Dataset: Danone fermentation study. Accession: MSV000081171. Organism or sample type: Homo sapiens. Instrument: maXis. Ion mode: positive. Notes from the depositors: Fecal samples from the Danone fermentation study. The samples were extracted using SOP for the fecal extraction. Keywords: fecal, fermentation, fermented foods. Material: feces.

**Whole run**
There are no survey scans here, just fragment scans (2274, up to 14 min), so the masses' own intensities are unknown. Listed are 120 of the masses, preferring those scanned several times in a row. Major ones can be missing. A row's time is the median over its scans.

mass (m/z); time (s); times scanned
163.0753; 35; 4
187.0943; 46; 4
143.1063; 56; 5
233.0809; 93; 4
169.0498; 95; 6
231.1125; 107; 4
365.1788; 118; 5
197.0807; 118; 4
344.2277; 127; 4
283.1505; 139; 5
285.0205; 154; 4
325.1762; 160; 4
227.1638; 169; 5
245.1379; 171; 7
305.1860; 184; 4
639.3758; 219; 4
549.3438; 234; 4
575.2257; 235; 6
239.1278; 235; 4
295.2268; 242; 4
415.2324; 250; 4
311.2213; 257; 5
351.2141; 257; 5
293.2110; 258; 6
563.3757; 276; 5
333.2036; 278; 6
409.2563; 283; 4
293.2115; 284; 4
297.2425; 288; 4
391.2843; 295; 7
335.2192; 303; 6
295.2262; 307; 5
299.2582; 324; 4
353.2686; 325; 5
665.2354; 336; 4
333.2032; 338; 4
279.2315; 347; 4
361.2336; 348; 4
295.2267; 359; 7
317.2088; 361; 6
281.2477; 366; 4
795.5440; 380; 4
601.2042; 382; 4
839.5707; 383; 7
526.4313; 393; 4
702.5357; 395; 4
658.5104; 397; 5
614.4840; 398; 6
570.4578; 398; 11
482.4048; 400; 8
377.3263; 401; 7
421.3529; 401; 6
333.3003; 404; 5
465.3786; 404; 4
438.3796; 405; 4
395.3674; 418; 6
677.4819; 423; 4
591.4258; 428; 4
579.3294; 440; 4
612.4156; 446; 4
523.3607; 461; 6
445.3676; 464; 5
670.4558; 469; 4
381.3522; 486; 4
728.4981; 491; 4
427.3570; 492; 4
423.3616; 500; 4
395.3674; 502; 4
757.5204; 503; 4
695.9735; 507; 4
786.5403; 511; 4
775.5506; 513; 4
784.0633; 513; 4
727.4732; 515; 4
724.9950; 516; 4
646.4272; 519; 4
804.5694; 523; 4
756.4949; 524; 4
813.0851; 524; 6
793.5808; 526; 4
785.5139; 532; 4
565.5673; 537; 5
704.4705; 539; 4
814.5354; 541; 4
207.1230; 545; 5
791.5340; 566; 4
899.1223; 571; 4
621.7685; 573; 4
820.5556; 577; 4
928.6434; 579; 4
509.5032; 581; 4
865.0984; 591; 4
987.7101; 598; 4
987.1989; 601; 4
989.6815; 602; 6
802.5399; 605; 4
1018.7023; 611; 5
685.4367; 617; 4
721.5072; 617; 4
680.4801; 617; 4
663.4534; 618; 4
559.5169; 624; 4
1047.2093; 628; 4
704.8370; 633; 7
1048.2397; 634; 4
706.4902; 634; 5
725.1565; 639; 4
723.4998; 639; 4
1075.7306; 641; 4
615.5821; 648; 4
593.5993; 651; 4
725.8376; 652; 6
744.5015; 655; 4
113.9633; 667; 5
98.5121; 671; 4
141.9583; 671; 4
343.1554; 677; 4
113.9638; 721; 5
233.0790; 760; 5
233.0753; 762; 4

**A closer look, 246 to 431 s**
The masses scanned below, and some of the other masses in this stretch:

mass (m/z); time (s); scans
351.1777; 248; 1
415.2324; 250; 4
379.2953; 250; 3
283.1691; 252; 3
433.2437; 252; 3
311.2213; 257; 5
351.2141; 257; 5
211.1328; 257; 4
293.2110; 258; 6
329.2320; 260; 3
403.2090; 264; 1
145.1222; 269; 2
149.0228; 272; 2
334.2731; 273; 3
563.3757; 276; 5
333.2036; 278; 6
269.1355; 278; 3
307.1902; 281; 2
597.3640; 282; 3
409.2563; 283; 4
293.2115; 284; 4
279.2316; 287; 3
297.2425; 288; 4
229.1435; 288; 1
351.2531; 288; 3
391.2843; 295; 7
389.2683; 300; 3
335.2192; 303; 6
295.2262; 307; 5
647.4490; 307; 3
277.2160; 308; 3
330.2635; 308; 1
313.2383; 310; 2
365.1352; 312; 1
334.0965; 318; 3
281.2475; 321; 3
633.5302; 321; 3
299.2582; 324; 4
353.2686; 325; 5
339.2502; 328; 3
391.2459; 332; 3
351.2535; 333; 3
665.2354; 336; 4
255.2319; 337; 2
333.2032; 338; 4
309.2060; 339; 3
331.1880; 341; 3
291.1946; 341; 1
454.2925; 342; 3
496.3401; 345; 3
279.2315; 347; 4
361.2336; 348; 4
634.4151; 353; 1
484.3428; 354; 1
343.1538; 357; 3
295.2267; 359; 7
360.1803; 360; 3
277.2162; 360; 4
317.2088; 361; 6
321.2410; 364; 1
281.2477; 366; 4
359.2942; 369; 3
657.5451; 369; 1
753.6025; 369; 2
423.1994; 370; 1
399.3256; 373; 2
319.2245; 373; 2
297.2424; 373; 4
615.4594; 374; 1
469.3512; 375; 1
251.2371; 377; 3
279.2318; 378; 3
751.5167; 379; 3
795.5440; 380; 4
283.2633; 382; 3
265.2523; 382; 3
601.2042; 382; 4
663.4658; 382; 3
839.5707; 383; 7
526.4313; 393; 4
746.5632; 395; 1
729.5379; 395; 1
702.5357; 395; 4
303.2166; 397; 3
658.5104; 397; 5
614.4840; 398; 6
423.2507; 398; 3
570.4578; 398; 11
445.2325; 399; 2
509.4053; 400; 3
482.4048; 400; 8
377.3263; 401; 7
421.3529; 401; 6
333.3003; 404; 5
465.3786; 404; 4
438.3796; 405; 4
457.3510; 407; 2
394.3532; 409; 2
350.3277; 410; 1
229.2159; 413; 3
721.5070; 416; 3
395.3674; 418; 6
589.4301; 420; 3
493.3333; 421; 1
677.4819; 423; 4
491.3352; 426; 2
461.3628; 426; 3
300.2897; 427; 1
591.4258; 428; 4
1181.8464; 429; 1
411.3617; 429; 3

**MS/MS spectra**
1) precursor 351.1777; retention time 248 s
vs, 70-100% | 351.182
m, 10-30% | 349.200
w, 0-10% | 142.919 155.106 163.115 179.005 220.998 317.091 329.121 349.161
Fragments with one fitting formula: 155.106 C9H15O2+. Formula: undetermined. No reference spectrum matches.

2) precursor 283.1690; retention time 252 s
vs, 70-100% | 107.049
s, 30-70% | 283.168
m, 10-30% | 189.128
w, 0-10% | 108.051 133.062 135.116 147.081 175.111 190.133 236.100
Composition C19H23O2+; not identified further. Confidence 1.00.
Possible structures for C19H24O3 [M+H-H2O]+ (probability): Centrolobol, Oc1ccc(CCCCC(O)CCc2ccc(O)cc2)cc1, p=10%; something else, p=90%

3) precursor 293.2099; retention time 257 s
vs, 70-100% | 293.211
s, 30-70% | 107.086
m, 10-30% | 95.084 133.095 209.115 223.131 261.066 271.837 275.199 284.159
Neutral losses: H2O to 275.199. Composition C18H29O3+; not identified further. This scan alone may not settle the call.

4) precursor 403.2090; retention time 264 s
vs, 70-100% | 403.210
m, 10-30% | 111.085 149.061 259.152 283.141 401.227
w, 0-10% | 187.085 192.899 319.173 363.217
Assigned product ions: 363.217 C21H31O5+, 259.152 C11H24NaO5+. Tentative composition C21H32NaO6+.

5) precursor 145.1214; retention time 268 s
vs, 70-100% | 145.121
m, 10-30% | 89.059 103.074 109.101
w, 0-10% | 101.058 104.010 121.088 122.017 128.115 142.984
Neutral losses: 2 H2O to 109.101, C3H6 to 103.074, C4H8 to 89.059. Tentative composition C8H17O2+. This scan alone may not settle the call.

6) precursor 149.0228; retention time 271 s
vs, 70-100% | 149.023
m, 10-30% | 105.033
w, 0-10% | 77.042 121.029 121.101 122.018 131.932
Composition C8H5O3+; not identified further. Confidence 0.99.

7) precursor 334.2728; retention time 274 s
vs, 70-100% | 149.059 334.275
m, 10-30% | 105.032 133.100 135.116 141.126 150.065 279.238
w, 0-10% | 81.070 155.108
Tentative composition C21H36NO2+. This scan alone may not settle the call. Confidence 0.89.

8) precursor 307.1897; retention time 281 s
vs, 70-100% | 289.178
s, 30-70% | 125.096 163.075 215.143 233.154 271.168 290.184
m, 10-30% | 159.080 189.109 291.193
Neutral losses: H2O to 289.178, 2 H2O to 271.168. Fragments with one fitting formula: 125.096 C8H13O+. Tentative formulas, best first: C18H27O4+, score 0.91. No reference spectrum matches.

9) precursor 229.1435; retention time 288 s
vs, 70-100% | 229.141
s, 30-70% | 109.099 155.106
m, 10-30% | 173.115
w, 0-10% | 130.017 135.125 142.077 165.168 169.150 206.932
Formula: undetermined. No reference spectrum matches.

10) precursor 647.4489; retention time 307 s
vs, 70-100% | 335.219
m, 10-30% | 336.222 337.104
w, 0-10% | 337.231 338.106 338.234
Composition C36H64NaO8+; not identified further. Confidence 0.98.

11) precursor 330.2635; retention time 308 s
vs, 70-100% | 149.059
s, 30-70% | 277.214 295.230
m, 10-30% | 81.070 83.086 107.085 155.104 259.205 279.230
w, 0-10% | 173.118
Fragment formulas: 259.205 C18H27O+, 149.059 C9H9O2+, 107.085 C8H11+, 81.070 C6H9+. Composition C18H36NO4+; not identified further. Confidence 0.98.

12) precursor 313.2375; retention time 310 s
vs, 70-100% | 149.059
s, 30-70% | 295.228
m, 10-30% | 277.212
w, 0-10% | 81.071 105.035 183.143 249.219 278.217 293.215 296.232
Composition C18H33O4+; not identified further. This ion alone may not settle the call. Confidence 0.97.

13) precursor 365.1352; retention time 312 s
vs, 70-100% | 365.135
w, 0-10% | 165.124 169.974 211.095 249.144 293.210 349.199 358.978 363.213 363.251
Tentative composition C20H22NaO5+. This scan alone may not settle the call.

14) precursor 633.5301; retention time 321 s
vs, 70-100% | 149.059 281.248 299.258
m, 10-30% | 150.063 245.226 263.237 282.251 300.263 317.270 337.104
Assigned product ions: 281.248 C18H33O2+, 149.059 C9H9O2+. Composition C36H73O8+; not identified further. Confidence 0.99.

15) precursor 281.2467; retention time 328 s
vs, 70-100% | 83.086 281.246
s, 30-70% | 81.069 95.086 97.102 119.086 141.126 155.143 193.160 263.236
Assigned product ions: 95.086 C7H11+, 83.086 C6H11+. Composition C18H33O2+; not identified further. Confidence 1.00.

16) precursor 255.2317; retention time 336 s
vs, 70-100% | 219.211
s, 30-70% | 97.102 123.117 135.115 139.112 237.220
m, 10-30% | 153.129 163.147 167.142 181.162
Composition C16H31O2+; not identified further. Confidence 1.00.

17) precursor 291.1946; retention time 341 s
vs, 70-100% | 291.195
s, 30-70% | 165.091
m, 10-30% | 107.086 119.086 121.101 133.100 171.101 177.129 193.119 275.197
Fragment formulas: 171.101 C9H15O3+, 165.091 C10H13O2+, 119.086 C9H11+, 107.086 C8H11+. Tentative composition C18H27O3+.

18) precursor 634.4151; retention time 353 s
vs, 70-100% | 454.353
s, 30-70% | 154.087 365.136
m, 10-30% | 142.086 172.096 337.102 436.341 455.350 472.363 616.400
Neutral losses: C6H10O5 to 472.363. Fragments with one fitting formula: 154.087 C8H12NO2+. Formula: undetermined. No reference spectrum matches.

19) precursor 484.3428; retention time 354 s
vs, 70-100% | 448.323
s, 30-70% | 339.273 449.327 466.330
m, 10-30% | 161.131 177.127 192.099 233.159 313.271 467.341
Neutral losses: H2O to 466.330. Tentative composition C30H46NO4+.

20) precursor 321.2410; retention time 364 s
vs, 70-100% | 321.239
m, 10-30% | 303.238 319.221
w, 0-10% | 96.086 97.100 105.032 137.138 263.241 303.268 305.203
Tentative composition C18H34NaO3+. This scan alone may not settle the call.

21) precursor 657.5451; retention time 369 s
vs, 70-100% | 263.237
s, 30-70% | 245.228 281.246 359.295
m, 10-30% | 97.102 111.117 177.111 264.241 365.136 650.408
Tentative composition C42H73O5+. This scan alone may not settle the call. Confidence 0.78.

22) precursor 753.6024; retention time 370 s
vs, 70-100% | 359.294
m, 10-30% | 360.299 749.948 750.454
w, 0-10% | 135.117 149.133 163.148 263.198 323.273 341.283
Fragment formulas: 359.294 C24H39O2+, 341.283 C24H37O+, 163.148 C12H19+, 149.133 C11H17+. Composition C48H81O6+; not identified further. Confidence 1.00.

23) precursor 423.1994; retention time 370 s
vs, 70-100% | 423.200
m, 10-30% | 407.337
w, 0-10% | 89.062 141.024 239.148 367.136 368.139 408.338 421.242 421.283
Neutral losses: C4H8 to 367.136. Tentative composition C20H32NaO8+. This scan alone may not settle the call.

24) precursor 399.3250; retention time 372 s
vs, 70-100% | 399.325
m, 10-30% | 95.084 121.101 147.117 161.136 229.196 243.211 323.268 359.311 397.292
Tentative composition C27H43O2+.

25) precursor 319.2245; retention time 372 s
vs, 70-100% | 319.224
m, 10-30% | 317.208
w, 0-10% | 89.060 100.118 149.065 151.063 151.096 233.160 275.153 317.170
Composition C18H32NaO3+; not identified further. This ion alone may not settle the call.

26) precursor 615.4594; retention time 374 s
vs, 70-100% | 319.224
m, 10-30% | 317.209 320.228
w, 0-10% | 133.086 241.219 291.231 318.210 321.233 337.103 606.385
Composition C36H64NaO6+; not identified further. Confidence 0.96. Class: Fatty Acyls.

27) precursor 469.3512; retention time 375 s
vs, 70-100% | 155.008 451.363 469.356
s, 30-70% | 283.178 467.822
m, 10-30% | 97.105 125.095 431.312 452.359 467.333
Formula: undetermined. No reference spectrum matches.

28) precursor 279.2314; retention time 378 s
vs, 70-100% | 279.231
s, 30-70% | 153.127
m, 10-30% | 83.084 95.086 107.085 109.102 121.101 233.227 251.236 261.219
Assigned product ions: 251.236 C17H31O+, 153.127 C10H17O+, 121.101 C9H13+. Composition C18H31O2+; not identified further. Confidence 1.00.

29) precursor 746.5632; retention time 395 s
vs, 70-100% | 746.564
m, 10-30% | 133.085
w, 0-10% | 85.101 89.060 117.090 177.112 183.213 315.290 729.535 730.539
Ion C37H80NO13+, likely [M+NH4]+ of C37H76O13; structure open. Confidence 0.94.
Possible structures for C37H76O13 [M+NH4]+ (probability): CCCCCCCCCCCCCOCCOCCOCCOCCOCCOCCOCCOCCOCCOCCOCCOCCO, p=34%; CC(C)CCCCCCCCCCOCCOCCOCCOCCOCCOCCOCCOCCOCCOCCOCCOCCO, p=6%; something else, p=60%

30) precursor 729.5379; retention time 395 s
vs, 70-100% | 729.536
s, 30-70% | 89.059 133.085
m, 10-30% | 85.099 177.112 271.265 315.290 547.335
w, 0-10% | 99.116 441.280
Elutes with scan 29, and the two masses fit one molecule, C37H76O13, as [M+NH4]+ there and [M+H]+ here. The ion is then C37H77O13+.

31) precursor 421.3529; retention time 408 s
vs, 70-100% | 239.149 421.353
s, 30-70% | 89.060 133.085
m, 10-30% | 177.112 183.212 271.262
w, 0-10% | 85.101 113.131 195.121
Assigned ions: 271.262 C17H35O2+, 239.149 C10H23O6+. Ion C23H49O6+, likely [M+H]+ of C23H48O6; structure open. Confidence 0.96. Class: Organooxygen compounds.
Possible structures for C23H48O6 [M+H]+ (probability): 2-[2-[2-[2-(2-tridecoxyethoxy)ethoxy]ethoxy]ethoxy]ethanol, CCCCCCCCCCCCCOCCOCCOCCOCCOCCO, p=46%; CC(C)CC(C)CC(C)CC(C)COCCOCCOCCOCCOCCO, p=4%; CC(C)CC(C)CCCC(C)CCOCCOCCOCCOCCOCCO, p=3%; something else, p=47%

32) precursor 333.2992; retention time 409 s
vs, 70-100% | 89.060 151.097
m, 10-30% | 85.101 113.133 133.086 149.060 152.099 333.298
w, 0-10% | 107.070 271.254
Fragment formulas: 151.097 C6H15O4+, 113.133 C8H17+, 107.070 C4H11O3+, 85.101 C6H13+. Composition C19H41O4+; not identified further. Confidence 1.00.

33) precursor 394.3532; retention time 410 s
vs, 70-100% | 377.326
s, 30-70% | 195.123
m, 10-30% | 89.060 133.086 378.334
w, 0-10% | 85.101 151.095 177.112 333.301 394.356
Assigned ions: 377.326 C21H45O5+, 195.123 C8H19O5+, 151.095 C6H15O4+. Ion C21H48NO5+, likely [M+NH4]+ of C21H44O5; structure open. Confidence 0.91.
Possible structures for C21H44O5 [M+NH4]+ (probability): 2-[2-[2-(2-tridecoxyethoxy)ethoxy]ethoxy]ethanol, CCCCCCCCCCCCCOCCOCCOCCOCCO, p=26%; 2-[2-[2-[2-(11-methyldodecoxy)ethoxy]ethoxy]ethoxy]ethanol, CC(C)CCCCCCCCCCOCCOCCOCCOCCO, p=3%; something else, p=71%

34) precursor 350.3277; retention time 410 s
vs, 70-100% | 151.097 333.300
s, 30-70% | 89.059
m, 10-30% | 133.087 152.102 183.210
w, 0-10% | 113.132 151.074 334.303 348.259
Ion C19H44NO4+, likely [M+NH4]+ of C19H40O4; structure open. Confidence 0.95. Class: Organooxygen compounds.
Possible structures for C19H40O4 [M+NH4]+ (probability): 2-[2-(2-tridecoxyethoxy)ethoxy]ethanol, CCCCCCCCCCCCCOCCOCCOCCO, p=50%; something else, p=50%

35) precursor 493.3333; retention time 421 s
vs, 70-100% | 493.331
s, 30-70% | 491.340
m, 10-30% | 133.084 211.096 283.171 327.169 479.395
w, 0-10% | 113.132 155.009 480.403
Fragments with one fitting formula: 113.132 C8H17+. Formula: undetermined. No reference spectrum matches.

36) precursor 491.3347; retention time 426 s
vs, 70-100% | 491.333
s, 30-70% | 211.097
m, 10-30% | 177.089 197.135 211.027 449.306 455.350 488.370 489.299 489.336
Tentative composition C29H47O6+. This scan alone may not settle the call.

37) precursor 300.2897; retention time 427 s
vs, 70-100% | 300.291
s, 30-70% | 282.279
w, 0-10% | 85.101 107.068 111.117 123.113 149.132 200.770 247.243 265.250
Composition C18H38NO2+; not identified further. Confidence 1.00.

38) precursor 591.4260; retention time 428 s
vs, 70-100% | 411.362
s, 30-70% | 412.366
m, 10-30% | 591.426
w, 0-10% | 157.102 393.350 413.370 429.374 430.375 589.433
Ion C35H59O7+, likely [M+H]+ of C35H58O7; structure open. Confidence 0.95.
Possible structures for C35H58O7 [M+H]+ (probability): CCC(CCC(C)C1CCC2C3C(=O)C=C4CC(OC5OC(CO)C(O)C(O)C5O)CCC4(C)C3CCC12C)C(C)C, p=47%; something else, p=53%

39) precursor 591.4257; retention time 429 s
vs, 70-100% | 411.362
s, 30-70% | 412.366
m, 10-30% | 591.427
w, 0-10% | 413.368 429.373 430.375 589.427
Ion C35H59O7+, likely [M+H]+ of C35H58O7; structure open. Confidence 0.95.
Possible structures for C35H58O7 [M+H]+ (probability): CCC(CCC(C)C1CCC2C3C(=O)C=C4CC(OC5OC(CO)C(O)C(O)C5O)CCC4(C)C3CCC12C)C(C)C, p=47%; something else, p=53%

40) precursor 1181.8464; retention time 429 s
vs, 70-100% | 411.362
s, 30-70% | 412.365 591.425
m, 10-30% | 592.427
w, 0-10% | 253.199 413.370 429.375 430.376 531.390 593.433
Appears at about the same time as scan 38, and together they fit one molecule, C35H58O7, as [M+H]+ there and [2M+H]+ here. So this ion is probably C70H117O14+.

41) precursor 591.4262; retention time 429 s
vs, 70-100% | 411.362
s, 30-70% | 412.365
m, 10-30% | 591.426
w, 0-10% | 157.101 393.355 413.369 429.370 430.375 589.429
Fragment formulas: 429.370 C29H49O2+, 411.362 C29H47O+. Ion C35H59O7+, likely [M+H]+ of C35H58O7; structure open. Confidence 0.95.
Possible structures for C35H58O7 [M+H]+ (probability): CCC(CCC(C)C1CCC2C3C(=O)C=C4CC(OC5OC(CO)C(O)C(O)C5O)CCC4(C)C3CCC12C)C(C)C, p=47%; something else, p=53%

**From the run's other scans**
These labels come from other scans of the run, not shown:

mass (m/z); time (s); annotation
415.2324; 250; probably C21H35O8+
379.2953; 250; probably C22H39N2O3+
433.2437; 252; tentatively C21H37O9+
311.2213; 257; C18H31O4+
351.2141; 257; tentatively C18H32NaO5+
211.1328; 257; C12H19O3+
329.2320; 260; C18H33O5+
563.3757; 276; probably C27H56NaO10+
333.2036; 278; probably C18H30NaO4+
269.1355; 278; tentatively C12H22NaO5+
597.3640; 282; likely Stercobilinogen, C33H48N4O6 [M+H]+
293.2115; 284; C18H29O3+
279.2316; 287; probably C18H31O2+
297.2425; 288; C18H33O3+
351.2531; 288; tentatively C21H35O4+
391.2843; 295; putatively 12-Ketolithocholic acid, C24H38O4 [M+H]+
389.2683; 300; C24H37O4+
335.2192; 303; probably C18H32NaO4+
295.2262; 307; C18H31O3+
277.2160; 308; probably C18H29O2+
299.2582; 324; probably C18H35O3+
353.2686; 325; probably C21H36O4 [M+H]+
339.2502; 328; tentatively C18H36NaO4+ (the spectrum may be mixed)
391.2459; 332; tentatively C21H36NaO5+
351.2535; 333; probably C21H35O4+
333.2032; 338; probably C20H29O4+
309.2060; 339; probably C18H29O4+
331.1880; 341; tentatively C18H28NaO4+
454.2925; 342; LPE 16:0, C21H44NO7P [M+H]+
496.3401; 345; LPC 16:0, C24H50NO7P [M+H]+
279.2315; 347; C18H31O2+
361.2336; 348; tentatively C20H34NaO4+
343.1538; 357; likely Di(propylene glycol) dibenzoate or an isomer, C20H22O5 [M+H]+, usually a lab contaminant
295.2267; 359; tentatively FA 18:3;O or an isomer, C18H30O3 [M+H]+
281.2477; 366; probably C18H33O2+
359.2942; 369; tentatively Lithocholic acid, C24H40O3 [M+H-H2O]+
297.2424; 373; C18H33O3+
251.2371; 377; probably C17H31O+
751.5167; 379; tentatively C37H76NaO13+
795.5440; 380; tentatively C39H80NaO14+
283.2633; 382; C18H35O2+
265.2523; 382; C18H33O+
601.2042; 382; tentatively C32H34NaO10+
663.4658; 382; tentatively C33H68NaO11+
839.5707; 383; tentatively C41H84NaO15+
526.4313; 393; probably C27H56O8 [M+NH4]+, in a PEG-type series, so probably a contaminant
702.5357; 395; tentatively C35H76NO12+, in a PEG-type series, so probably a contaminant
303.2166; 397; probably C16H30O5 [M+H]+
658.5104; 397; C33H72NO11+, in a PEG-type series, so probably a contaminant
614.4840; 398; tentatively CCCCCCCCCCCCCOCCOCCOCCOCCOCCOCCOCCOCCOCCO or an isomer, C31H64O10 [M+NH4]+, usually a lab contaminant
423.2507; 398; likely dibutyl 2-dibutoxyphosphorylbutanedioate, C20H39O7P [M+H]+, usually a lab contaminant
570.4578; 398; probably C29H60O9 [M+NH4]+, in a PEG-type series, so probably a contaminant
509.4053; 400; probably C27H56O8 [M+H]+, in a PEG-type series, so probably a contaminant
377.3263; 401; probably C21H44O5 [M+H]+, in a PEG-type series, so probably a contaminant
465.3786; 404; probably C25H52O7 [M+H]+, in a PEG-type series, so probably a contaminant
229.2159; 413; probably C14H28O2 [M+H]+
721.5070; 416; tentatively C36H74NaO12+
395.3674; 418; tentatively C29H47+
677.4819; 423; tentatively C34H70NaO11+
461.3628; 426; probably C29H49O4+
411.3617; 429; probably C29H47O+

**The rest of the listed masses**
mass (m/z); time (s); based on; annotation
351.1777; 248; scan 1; unknown
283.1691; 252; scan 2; C19H23O2+
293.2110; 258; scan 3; probably C18H29O3+
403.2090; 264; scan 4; tentatively C21H32NaO6+
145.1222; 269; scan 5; tentatively C8H17O2+
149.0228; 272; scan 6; C8H5O3+
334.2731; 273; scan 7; tentatively C21H36NO2+
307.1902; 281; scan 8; unknown
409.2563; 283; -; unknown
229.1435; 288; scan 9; unknown
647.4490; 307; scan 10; C36H64NaO8+
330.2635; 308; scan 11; C18H36NO4+
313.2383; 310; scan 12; probably C18H33O4+
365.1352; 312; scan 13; tentatively C20H22NaO5+
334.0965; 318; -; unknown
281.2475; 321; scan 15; C18H33O2+
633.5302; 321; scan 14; C36H73O8+
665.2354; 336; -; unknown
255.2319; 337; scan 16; C16H31O2+
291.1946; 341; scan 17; tentatively C18H27O3+
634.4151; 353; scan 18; unknown
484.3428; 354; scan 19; tentatively C30H46NO4+
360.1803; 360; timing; probably [M+NH4]+ of the molecule that gives 343.1538 (likely Di(propylene glycol) dibenzoate or an isomer), usually a lab contaminant
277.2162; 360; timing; probably [M+H-H2O]+ of the molecule that gives 295.2267 (tentatively FA 18:3;O or an isomer)
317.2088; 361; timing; probably [M+Na]+ of the molecule that gives 295.2267 (tentatively FA 18:3;O or an isomer)
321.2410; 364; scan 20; tentatively C18H34NaO3+
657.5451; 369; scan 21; tentatively C42H73O5+
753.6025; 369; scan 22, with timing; probably [2M+H]+ of the molecule that gives 359.2942 (tentatively Lithocholic acid)
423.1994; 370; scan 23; tentatively C20H32NaO8+
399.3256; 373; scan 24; tentatively C27H43O2+
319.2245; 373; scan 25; probably C18H32NaO3+
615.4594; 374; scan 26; C36H64NaO6+
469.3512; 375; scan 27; unknown
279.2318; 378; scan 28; C18H31O2+
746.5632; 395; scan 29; probably C37H76O13 [M+NH4]+, in a PEG-type series, so probably a contaminant
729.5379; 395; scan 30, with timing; probably [M+H]+ of the molecule that gives 746.5632 (C37H76O13), in a PEG-type series, so probably a contaminant
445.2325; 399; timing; probably [M+Na]+ of the molecule that gives 423.2507 (likely dibutyl 2-dibutoxyphosphorylbutanedioate), usually a lab contaminant
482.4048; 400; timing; probably [M+NH4]+ of the molecule that gives 465.3786 (C25H52O7), in a PEG-type series, so probably a contaminant
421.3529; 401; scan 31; probably C23H48O6 [M+H]+, in a PEG-type series, so probably a contaminant
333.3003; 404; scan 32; C19H41O4+, in a PEG-type series, so probably a contaminant
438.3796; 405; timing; probably [M+NH4]+ of the molecule that gives 421.3529 (C23H48O6), in a PEG-type series, so probably a contaminant
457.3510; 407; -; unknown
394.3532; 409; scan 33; probably C21H44O5 [M+NH4]+, in a PEG-type series, so probably a contaminant
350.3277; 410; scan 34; probably C19H40O4 [M+NH4]+, in a PEG-type series, so probably a contaminant
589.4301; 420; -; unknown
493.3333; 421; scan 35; unknown
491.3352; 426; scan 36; tentatively C29H47O6+
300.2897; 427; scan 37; C18H38NO2+
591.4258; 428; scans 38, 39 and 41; probably C35H58O7 [M+H]+
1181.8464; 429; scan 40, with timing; probably [2M+H]+ of the molecule that gives 591.4258 (C35H58O7)

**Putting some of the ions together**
- At 357 s, 2 masses probably come from one molecule, likely Di(propylene glycol) dibenzoate or an isomer (C20H22O5), usually a lab contaminant: 343.1538 [M+H]+ and 360.1803 [M+NH4]+.
- At 359 s, 3 masses probably come from one molecule, tentatively FA 18:3;O or an isomer (C18H30O3): 295.2267 [M+H]+, 317.2088 [M+Na]+ and 277.2162 [M+H-H2O]+.
- At 369 s, 2 masses probably come from one molecule, tentatively Lithocholic acid (C24H40O3): 359.2942 [M+H-H2O]+ and 753.6025 [2M+H]+.
- At 395 s, 2 masses probably come from one molecule, C37H76O13, in a PEG-type series, so probably a contaminant: 746.5632 [M+NH4]+ and 729.5379 [M+H]+.
- At 398 s, 2 masses probably come from one molecule, likely dibutyl 2-dibutoxyphosphorylbutanedioate (C20H39O7P), usually a lab contaminant: 423.2507 [M+H]+ and 445.2325 [M+Na]+.
- At 401 s, 2 masses probably come from one molecule, C23H48O6, in a PEG-type series, so probably a contaminant: 421.3529 [M+H]+ and 438.3796 [M+NH4]+.
- At 404 s, 2 masses probably come from one molecule, C25H52O7, in a PEG-type series, so probably a contaminant: 465.3786 [M+H]+ and 482.4048 [M+NH4]+.
- At 428 s, 2 masses probably come from one molecule, C35H58O7: 591.4258 [M+H]+ and 1181.8464 [2M+H]+.